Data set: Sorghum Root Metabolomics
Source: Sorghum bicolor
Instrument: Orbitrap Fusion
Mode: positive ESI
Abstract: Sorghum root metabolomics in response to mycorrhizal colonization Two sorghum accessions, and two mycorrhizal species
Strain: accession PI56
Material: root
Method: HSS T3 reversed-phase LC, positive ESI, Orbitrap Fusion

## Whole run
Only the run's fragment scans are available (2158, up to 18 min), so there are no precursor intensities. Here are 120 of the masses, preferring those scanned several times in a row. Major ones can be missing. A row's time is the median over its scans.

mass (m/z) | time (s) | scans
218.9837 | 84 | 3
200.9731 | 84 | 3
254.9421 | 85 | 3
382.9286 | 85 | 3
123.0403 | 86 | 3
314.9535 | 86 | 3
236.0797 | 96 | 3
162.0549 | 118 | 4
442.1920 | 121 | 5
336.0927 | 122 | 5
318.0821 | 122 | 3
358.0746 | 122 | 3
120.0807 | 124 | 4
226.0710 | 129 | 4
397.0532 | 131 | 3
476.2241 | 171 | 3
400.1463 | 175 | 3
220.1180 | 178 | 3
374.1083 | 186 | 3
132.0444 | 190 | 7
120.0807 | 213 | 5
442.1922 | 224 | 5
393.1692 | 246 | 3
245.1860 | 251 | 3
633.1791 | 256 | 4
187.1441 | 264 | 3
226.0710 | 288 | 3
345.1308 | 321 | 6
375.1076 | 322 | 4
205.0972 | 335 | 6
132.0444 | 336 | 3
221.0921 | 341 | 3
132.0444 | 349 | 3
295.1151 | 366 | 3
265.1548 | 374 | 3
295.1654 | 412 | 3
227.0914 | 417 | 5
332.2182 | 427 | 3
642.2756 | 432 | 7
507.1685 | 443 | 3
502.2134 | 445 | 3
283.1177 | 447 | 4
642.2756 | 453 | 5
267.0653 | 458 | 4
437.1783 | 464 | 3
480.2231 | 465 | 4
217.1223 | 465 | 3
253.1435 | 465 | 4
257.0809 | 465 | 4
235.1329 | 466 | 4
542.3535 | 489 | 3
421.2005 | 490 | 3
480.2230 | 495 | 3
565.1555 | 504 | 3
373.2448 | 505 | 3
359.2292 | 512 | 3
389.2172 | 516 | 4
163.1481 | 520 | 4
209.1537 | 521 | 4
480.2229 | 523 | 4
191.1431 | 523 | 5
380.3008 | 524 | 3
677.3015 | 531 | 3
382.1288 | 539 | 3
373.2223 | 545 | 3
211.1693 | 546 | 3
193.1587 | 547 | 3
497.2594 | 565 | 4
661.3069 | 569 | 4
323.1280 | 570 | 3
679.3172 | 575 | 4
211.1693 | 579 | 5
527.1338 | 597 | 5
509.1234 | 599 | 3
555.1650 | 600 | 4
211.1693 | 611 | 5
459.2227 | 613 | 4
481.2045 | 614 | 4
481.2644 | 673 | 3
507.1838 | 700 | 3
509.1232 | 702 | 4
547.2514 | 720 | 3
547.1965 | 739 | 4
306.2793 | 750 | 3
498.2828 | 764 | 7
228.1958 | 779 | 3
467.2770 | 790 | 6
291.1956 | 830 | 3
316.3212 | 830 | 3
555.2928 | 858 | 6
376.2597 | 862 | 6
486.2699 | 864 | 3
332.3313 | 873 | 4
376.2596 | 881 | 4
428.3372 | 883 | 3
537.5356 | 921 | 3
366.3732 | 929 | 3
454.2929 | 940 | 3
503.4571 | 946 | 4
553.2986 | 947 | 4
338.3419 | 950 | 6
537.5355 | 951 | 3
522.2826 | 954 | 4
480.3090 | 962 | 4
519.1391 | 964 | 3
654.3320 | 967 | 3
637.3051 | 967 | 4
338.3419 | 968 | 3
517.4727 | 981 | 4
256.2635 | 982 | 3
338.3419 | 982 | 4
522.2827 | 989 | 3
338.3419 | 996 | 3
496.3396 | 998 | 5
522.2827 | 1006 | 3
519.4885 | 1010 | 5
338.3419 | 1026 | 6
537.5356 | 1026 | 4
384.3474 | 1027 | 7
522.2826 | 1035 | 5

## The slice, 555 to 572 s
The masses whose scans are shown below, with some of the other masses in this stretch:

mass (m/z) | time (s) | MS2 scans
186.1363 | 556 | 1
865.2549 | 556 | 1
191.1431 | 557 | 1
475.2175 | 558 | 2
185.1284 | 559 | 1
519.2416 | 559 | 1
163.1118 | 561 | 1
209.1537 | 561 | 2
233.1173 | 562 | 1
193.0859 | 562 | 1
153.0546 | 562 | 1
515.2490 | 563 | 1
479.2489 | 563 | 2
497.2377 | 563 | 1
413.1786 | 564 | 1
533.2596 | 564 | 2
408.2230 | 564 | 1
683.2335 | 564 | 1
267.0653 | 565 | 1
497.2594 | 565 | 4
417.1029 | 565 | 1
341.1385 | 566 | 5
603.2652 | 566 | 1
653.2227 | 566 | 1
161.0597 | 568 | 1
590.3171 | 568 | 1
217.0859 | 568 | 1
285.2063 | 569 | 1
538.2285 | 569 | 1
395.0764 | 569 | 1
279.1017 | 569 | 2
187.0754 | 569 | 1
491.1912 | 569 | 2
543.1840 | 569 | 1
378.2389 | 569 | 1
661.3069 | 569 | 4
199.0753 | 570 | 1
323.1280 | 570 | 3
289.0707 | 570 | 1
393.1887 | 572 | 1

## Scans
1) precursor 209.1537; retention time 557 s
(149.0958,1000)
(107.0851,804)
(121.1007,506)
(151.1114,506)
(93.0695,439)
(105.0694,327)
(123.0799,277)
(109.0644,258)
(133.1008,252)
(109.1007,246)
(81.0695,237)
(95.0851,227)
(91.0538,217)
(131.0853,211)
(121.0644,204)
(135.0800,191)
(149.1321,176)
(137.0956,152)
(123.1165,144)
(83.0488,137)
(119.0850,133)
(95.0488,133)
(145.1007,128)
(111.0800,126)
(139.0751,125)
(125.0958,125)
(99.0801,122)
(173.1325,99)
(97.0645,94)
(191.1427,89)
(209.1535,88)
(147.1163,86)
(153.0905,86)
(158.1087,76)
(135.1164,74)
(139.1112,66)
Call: Composition C13H21O2+; not identified further. Estimated probability 1.00.
Peaks:
81.0695 = C6H9+
83.0488 = C5H7O+
91.0538 = C7H7+
93.0695 = C7H9+
95.0488 = C6H7O+
95.0851 = C7H11+
97.0645 = C6H9O+
99.0801 = C6H11O+
105.0694 = C8H9+
107.0851 = C8H11+
109.0644 = C7H9O+
109.1007 = C8H13+
111.0800 = C7H11O+ (C6H10O lost)
119.0850 = C9H11+ (C4H10O2 lost)
121.0644 = C8H9O+ (C5H12O lost)
121.1007 = C9H13+ (C4H8O2 lost)
123.0799 = C8H11O+ (C5H10O lost)
123.1165 = C9H15+ (C4H6O2 lost)
125.0958 = C8H13O+ (C5H8O lost)
131.0853 = C10H11+
133.1008 = C10H13+ (C3H8O2 lost)
135.0800 = C9H11O+ (C4H10O lost)
135.1164 = C10H15+ (C3H6O2 lost)
137.0956 = C9H13O+ (C4H8O lost)
139.0751 = C8H11O2+ (C5H10 lost)
139.1112 = C9H15O+ (C4H6O lost)
145.1007 = C11H13+
147.1163 = C11H15+ (C2H6O2 lost)
149.0958 = C10H13O+ (C3H8O lost)
149.1321 = C11H17+ (C2H4O2 lost)
151.1114 = C10H15O+ (C3H6O lost)
153.0905 = C9H13O2+ (C4H8 lost)
173.1325 = C13H17+ (2 H2O lost)
191.1427 = C13H19O+ (H2O lost)
209.1535 = C13H21O2+ precursor

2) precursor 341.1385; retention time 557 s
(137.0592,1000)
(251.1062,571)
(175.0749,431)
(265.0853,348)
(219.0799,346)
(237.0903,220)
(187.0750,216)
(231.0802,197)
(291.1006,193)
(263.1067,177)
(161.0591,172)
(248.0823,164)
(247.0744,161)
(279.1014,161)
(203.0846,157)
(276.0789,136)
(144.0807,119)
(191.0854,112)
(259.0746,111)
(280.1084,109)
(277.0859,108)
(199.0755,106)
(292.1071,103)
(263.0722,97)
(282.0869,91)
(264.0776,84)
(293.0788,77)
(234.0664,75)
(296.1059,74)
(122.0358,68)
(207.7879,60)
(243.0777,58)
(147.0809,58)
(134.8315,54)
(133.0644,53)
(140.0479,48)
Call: Composition C20H21O5+; not identified further. Estimated probability 1.00.
Peaks:
133.0644 = C9H9O+
137.0592 = C8H9O2+
147.0809 = C10H11O+
161.0591 = C10H9O2+
175.0749 = C11H11O2+
187.0750 = C12H11O2+
191.0854 = C15H11+
199.0755 = C13H11O2+
203.0846 = C16H11+
219.0799 = C16H11O+
231.0802 = C17H11O+
237.0903 = C16H13O2+
247.0744 = C17H11O2+
248.0823 = C17H12O2+•
251.1062 = C17H15O2+ (C3H6O3 lost)
259.0746 = C18H11O2+
265.0853 = C17H13O3+ (C3H8O2 lost)
279.1014 = C18H15O3+ (C2H6O2 lost)
280.1084 = C18H16O3+•
291.1006 = C19H15O3+
293.0788 = C18H13O4+

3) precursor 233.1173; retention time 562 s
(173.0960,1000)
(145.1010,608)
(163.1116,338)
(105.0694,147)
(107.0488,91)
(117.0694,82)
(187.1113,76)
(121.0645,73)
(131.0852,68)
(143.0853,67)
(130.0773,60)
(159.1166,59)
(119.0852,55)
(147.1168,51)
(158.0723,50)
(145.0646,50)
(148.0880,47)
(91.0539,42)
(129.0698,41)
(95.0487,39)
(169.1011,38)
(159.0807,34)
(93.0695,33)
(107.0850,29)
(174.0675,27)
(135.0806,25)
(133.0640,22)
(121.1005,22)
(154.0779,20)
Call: C14H17O3+; most likely C14H16O3 as [M+H]+. No structure assigned. Estimated probability 0.77.
Peaks:
91.0539 = C7H7+
105.0694 = C8H9+
107.0488 = C7H7O+
117.0694 = C9H9+
119.0852 = C9H11+
121.0645 = C8H9O+
129.0698 = C10H9+
131.0852 = C10H11+
143.0853 = C11H11+ (C3H6O3 lost)
145.0646 = C10H9O+ (C4H8O2 lost)
145.1010 = C11H13+ (C3H4O3 lost)
147.1168 = C11H15+ (C3H2O3 lost)
159.1166 = C12H15+ (C2H2O3 lost)
163.1116 = C11H15O+ (C3H2O2 lost)
173.0960 = C12H13O+ (C2H4O2 lost)
187.1113 = C13H15O+ (CH2O2 lost)

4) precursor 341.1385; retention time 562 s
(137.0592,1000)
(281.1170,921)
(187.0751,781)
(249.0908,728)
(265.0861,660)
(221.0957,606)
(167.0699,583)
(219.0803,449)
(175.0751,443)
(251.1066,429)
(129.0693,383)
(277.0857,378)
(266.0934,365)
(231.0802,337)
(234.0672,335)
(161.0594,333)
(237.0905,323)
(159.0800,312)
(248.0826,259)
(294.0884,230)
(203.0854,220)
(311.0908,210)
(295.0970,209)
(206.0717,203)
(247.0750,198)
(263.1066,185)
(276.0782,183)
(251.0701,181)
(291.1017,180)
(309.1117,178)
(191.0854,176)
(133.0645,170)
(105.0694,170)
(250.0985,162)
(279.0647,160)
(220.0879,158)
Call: Composition C20H21O5+; not identified further. Estimated probability 1.00.
Peaks:
105.0694 = C8H9+
129.0693 = C10H9+
133.0645 = C9H9O+
137.0592 = C8H9O2+
159.0800 = C11H11O+
161.0594 = C10H9O2+
167.0699 = C9H11O3+
175.0751 = C11H11O2+
187.0751 = C12H11O2+
191.0854 = C15H11+
203.0854 = C16H11+
206.0717 = C15H10O+•
219.0803 = C16H11O+
220.0879 = C16H12O+•
221.0957 = C16H13O+
231.0802 = C17H11O+
234.0672 = C16H10O2+•
237.0905 = C16H13O2+
247.0750 = C17H11O2+
248.0826 = C17H12O2+•
249.0908 = C17H13O2+ (C3H8O3 lost)
250.0985 = C17H14O2+•
251.0701 = C16H11O3+ (C4H10O2 lost)
251.1066 = C17H15O2+ (C3H6O3 lost)
263.1066 = C18H15O2+ (C2H6O3 lost)
266.0934 = C17H14O3+•
277.0857 = C18H13O3+
279.0647 = C17H11O4+
281.1170 = C18H17O3+ (C2H4O2 lost)
294.0884 = C18H14O4+•
309.1117 = C19H17O4+ (CH4O lost)
311.0908 = C18H15O5+ (C2H6 lost)

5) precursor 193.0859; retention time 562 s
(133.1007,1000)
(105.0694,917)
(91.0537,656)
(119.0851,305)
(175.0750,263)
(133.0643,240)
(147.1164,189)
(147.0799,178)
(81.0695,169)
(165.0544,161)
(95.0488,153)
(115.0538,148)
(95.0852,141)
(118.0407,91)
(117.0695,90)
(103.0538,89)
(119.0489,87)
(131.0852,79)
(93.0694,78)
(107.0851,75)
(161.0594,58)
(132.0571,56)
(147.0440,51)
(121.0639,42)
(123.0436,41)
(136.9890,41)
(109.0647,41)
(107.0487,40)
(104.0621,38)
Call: Composition C11H13O3+; not identified further. Estimated probability 1.00.
Peaks:
81.0695 = C6H9+
91.0537 = C7H7+
93.0694 = C7H9+
95.0488 = C6H7O+ (C5H6O2 lost)
95.0852 = C7H11+ (C4H2O3 lost)
103.0538 = C8H7+ (C3H6O3 lost)
105.0694 = C8H9+ (C3H4O3 lost)
107.0487 = C7H7O+ (C4H6O2 lost)
107.0851 = C8H11+ (C3H2O3 lost)
109.0647 = C7H9O+ (C4H4O2 lost)
115.0538 = C9H7+ (C2H6O3 lost)
117.0695 = C9H9+ (C2H4O3 lost)
119.0489 = C8H7O+ (C3H6O2 lost)
119.0851 = C9H11+ (C2H2O3 lost)
121.0639 = C8H9O+ (C3H4O2 lost)
123.0436 = C7H7O2+ (C4H6O lost)
131.0852 = C10H11+ (CH2O3 lost)
133.0643 = C9H9O+ (C2H4O2 lost)
147.0440 = C9H7O2+ (C2H6O lost)
147.0799 = C10H11O+ (CH2O2 lost)
161.0594 = C10H9O2+ (CH4O lost)
165.0544 = C9H9O3+ (C2H4 lost)
175.0750 = C11H11O2+ (H2O lost)

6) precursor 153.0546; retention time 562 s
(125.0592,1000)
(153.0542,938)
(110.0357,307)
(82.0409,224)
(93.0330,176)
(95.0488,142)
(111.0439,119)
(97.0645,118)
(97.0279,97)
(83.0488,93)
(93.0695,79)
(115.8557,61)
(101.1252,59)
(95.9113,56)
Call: Composition C8H9O3+; not identified further. Estimated probability 1.00.
Peaks:
83.0488 = C5H7O+ (C3H2O2 lost)
93.0330 = C6H5O+ (C2H4O2 lost)
95.0488 = C6H7O+ (C2H2O2 lost)
97.0279 = C5H5O2+ (C3H4O lost)
97.0645 = C6H9O+ (C2O2 lost)
110.0357 = C6H6O2+•
111.0439 = C6H7O2+ (C2H2O lost)
125.0592 = C7H9O2+ (CO lost)
153.0542 = C8H9O3+ precursor

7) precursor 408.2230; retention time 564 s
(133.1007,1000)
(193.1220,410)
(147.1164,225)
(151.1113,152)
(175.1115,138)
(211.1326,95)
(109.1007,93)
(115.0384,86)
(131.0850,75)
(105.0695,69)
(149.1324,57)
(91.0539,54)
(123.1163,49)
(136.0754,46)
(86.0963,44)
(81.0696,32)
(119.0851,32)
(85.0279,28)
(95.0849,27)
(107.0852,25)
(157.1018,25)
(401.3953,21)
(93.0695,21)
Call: C18H34NO9+; most likely C18H30O9 as [M+NH4]+. No structure assigned. Estimated probability 0.97.
Peaks:
91.0539 = C7H7+
105.0695 = C8H9+
109.1007 = C8H13+
115.0384 = C5H7O3+
123.1163 = C9H15+
131.0850 = C10H11+
133.1007 = C10H13+
147.1164 = C11H15+
149.1324 = C11H17+
151.1113 = C10H15O+
175.1115 = C12H15O+
193.1220 = C12H17O2+
211.1326 = C12H19O3+

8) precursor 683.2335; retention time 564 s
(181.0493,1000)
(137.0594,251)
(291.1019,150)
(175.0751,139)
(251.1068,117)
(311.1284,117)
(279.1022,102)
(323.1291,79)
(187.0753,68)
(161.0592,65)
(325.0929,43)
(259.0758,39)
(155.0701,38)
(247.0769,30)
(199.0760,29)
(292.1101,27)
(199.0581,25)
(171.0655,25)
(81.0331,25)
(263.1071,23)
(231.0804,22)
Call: Composition C35H39O14+; not identified further. Estimated probability 0.99.
Peaks:
137.0594 = C8H9O2+
161.0592 = C10H9O2+
175.0751 = C11H11O2+
181.0493 = C9H9O4+
187.0753 = C12H11O2+

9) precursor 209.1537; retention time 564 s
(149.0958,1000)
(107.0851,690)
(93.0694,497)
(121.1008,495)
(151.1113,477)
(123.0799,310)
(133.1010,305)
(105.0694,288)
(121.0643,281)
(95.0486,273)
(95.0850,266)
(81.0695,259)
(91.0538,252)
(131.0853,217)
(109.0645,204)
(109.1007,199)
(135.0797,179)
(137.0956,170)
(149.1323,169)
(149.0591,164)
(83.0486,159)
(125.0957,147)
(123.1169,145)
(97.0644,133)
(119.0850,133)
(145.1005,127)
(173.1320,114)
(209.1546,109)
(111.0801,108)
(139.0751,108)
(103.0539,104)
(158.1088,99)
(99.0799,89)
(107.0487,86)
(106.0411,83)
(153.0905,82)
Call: Composition C13H21O2+; not identified further. May be an in-source fragment. Estimated probability 1.00.
Peaks:
81.0695 = C6H9+
83.0486 = C5H7O+
91.0538 = C7H7+
93.0694 = C7H9+
95.0486 = C6H7O+
95.0850 = C7H11+
97.0644 = C6H9O+
99.0799 = C6H11O+
103.0539 = C8H7+
105.0694 = C8H9+
107.0487 = C7H7O+
107.0851 = C8H11+
109.0645 = C7H9O+
109.1007 = C8H13+
111.0801 = C7H11O+ (C6H10O lost)
119.0850 = C9H11+ (C4H10O2 lost)
121.0643 = C8H9O+ (C5H12O lost)
121.1008 = C9H13+ (C4H8O2 lost)
123.0799 = C8H11O+ (C5H10O lost)
123.1169 = C9H15+ (C4H6O2 lost)
125.0957 = C8H13O+ (C5H8O lost)
131.0853 = C10H11+
133.1010 = C10H13+ (C3H8O2 lost)
135.0797 = C9H11O+ (C4H10O lost)
137.0956 = C9H13O+ (C4H8O lost)
139.0751 = C8H11O2+ (C5H10 lost)
145.1005 = C11H13+
149.0958 = C10H13O+ (C3H8O lost)
149.1323 = C11H17+ (C2H4O2 lost)
151.1113 = C10H15O+ (C3H6O lost)
153.0905 = C9H13O2+ (C4H8 lost)
173.1320 = C13H17+ (2 H2O lost)
209.1546 = C13H21O2+ precursor

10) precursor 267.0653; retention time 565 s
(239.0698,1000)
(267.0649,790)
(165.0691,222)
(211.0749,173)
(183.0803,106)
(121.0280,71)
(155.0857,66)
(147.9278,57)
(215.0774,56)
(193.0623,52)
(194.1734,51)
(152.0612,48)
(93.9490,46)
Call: Composition C16H11O4+; not identified further. Estimated probability 1.00.
Peaks:
121.0280 = C7H5O2+
165.0691 = C13H9+
183.0803 = C13H11O+ (C3O3 lost)
211.0749 = C14H11O2+ (C2O2 lost)
239.0698 = C15H11O3+ (CO lost)
267.0649 = C16H11O4+ precursor

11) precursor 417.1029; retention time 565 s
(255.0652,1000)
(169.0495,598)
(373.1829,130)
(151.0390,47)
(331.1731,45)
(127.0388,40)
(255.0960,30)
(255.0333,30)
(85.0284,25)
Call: Composition C17H21O12+; not identified further. Estimated probability 0.97.
Peaks:
127.0388 = C6H7O3+
151.0390 = C8H7O3+
169.0495 = C8H9O4+
255.0652 = C15H11O4+

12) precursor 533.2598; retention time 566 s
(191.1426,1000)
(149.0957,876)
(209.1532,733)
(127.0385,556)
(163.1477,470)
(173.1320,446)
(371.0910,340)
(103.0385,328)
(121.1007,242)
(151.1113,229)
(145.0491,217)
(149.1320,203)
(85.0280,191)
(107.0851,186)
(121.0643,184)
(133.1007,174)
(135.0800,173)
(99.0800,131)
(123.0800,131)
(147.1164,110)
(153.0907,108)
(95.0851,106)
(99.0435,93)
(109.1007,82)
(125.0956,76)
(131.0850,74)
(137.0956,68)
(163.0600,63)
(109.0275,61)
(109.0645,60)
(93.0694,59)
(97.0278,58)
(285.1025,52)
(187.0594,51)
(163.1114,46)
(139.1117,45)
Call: C25H41O12+; most likely C25H40O12 as [M+H]+. No structure assigned. Estimated probability 0.99.
Peaks:
85.0280 = C4H5O2+
93.0694 = C7H9+
95.0851 = C7H11+
97.0278 = C5H5O2+
99.0435 = C5H7O2+
99.0800 = C6H11O+
103.0385 = C4H7O3+
107.0851 = C8H11+
109.0275 = C6H5O2+
109.0645 = C7H9O+
109.1007 = C8H13+
121.0643 = C8H9O+
121.1007 = C9H13+
123.0800 = C8H11O+
125.0956 = C8H13O+
127.0385 = C6H7O3+
131.0850 = C10H11+
133.1007 = C10H13+
135.0800 = C9H11O+
137.0956 = C9H13O+
139.1117 = C9H15O+
145.0491 = C6H9O4+
147.1164 = C11H15+
149.0957 = C10H13O+
149.1320 = C11H17+
151.1113 = C10H15O+
153.0907 = C9H13O2+
163.0600 = C6H11O5+
163.1114 = C11H15O+
163.1477 = C12H19+
173.1320 = C13H17+
187.0594 = C8H11O5+
191.1426 = C13H19O+
209.1532 = C13H21O2+

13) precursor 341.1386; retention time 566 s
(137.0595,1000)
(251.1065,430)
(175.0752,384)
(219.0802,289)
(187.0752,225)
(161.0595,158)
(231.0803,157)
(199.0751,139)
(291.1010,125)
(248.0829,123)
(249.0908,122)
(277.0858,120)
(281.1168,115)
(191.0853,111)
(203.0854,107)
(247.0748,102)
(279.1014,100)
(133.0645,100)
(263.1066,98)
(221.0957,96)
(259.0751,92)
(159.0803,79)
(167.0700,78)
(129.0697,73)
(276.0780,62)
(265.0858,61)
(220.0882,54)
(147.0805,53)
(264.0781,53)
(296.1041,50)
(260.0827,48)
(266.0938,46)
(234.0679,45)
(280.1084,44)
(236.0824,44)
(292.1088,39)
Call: Composition C20H21O5+; not identified further. Estimated probability 1.00.
Possible structures for C20H22O6 [M+H-H2O]+ (probability):
Dehydrodiconiferyl alcohol, COc1cc(C2Oc3c(OC)cc(C=CCO)cc3C2CO)ccc1O: 0.10
COc1cc(C2Oc3cc(C=CCO)cc(OC)c3C2CO)ccc1O: 0.03
not listed: 0.87
Peaks:
129.0697 = C10H9+
133.0645 = C9H9O+
137.0595 = C8H9O2+
147.0805 = C10H11O+
159.0803 = C11H11O+
161.0595 = C10H9O2+
167.0700 = C9H11O3+
175.0752 = C11H11O2+
187.0752 = C12H11O2+
191.0853 = C15H11+
199.0751 = C13H11O2+
203.0854 = C16H11+
219.0802 = C16H11O+
221.0957 = C16H13O+
231.0803 = C17H11O+
247.0748 = C17H11O2+
248.0829 = C17H12O2+•
249.0908 = C17H13O2+ (C3H8O3 lost)
251.1065 = C17H15O2+ (C3H6O3 lost)
259.0751 = C18H11O2+
263.1066 = C18H15O2+ (C2H6O3 lost)
265.0858 = C17H13O3+ (C3H8O2 lost)
277.0858 = C18H13O3+
279.1014 = C18H15O3+ (C2H6O2 lost)
281.1168 = C18H17O3+ (C2H4O2 lost)
291.1010 = C19H15O3+

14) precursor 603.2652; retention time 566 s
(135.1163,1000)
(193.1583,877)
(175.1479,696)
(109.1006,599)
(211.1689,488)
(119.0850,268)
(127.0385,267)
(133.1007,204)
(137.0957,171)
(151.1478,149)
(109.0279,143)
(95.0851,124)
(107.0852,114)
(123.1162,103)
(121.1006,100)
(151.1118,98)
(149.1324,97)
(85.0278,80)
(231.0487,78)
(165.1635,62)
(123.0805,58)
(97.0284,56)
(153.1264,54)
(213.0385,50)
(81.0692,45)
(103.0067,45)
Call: Composition C28H43O14+; not identified further. Estimated probability 0.95.
Peaks:
81.0692 = C6H9+
85.0278 = C4H5O2+
95.0851 = C7H11+
97.0284 = C5H5O2+
107.0852 = C8H11+
109.0279 = C6H5O2+
109.1006 = C8H13+
119.0850 = C9H11+
121.1006 = C9H13+
123.0805 = C8H11O+
123.1162 = C9H15+
127.0385 = C6H7O3+
133.1007 = C10H13+
135.1163 = C10H15+
137.0957 = C9H13O+
149.1324 = C11H17+
151.1118 = C10H15O+
151.1478 = C11H19+
153.1264 = C10H17O+
165.1635 = C12H21+
175.1479 = C13H19+
193.1583 = C13H21O+
211.1689 = C13H23O2+
213.0385 = C9H9O6+
231.0487 = C9H11O7+

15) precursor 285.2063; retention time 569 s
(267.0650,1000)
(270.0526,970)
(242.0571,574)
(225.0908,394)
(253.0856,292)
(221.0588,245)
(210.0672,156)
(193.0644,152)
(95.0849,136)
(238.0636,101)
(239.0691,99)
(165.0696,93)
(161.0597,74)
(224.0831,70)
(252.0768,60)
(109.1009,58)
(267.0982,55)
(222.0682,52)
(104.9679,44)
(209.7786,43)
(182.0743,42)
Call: Best ion formula, uncertain: C16H29O4+. The call may need more than this one scan.

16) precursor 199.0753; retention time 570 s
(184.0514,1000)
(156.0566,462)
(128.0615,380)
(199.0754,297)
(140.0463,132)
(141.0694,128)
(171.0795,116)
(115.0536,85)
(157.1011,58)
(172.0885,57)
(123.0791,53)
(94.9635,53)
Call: Composition C13H11O2+; not identified further. Estimated probability 1.00.
Peaks:
115.0536 = C9H7+ (C4H4O2 lost)
128.0615 = C10H8+•
141.0694 = C11H9+ (C2H2O2 lost)
156.0566 = C11H8O+•
171.0795 = C12H11O+ (CO lost)
184.0514 = C12H8O2+•
199.0754 = C13H11O2+ precursor

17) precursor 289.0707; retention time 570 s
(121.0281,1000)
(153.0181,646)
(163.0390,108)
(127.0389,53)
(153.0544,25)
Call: C15H13O6+; most likely C15H12O6 as [M+H]+. No structure assigned. Estimated probability 1.00.
Possible structures for C15H12O6 [M+H]+ (probability):
2,4,4',6-tetrahydroxydibenzoylmethane, O=C(CC(=O)c1c(O)cc(O)cc1O)c1ccc(O)cc1: 0.15
O=C1C=C(O)C2=C(O)CC(O)(c3ccc(O)cc3)OC2=C1: 0.15
not listed: 0.70
Peaks:
121.0281 = C7H5O2+
127.0389 = C6H7O3+
153.0181 = C7H5O4+
163.0390 = C9H7O3+

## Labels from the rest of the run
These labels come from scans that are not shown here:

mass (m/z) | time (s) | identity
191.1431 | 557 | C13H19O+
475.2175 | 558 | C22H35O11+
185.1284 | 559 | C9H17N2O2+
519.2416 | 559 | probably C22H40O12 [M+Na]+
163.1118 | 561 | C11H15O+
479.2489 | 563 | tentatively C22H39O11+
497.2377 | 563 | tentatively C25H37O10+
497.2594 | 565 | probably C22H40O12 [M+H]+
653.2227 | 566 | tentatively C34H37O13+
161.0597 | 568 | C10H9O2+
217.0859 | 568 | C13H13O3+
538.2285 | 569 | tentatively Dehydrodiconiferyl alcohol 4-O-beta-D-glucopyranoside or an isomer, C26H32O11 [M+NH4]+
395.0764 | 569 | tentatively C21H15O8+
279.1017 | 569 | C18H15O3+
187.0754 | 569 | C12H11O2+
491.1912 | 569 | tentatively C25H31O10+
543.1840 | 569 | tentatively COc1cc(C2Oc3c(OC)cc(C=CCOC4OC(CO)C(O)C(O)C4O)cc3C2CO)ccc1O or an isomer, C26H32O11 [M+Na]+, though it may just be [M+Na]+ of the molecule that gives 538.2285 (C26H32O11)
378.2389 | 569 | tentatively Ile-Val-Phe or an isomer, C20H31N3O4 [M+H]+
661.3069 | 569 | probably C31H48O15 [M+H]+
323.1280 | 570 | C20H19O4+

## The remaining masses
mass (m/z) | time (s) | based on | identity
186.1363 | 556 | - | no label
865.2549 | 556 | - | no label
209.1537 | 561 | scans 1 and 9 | C13H21O2+
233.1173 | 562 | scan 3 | probably C14H16O3 [M+H]+
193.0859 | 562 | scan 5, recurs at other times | C11H13O3+ (perhaps background, or a peak's tail)
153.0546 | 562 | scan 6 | C8H9O3+
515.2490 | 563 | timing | probably [M+H-H2O]+ of the molecule that gives 533.2596 (C25H40O12)
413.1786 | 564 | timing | probably [M+Na]+ of the molecule that gives 408.2230 (C18H30O9)
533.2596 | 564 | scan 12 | probably C25H40O12 [M+H]+
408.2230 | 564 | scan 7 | probably C18H30O9 [M+NH4]+
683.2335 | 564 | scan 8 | C35H39O14+
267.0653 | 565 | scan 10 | C16H11O4+
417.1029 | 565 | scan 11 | C17H21O12+
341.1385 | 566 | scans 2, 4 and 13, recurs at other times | C20H21O5+ (perhaps background, or a peak's tail)
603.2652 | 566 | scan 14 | C28H43O14+
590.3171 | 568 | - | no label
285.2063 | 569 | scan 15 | tentatively C16H29O4+
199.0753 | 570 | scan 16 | C13H11O2+
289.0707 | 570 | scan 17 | probably C15H12O6 [M+H]+
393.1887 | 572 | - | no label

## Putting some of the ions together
- At 564 s, 2 masses probably come from one molecule, C25H40O12: 533.2596 [M+H]+ and 515.2490 [M+H-H2O]+.
- At 564 s, 2 masses probably come from one molecule, C18H30O9: 408.2230 [M+NH4]+ and 413.1786 [M+Na]+.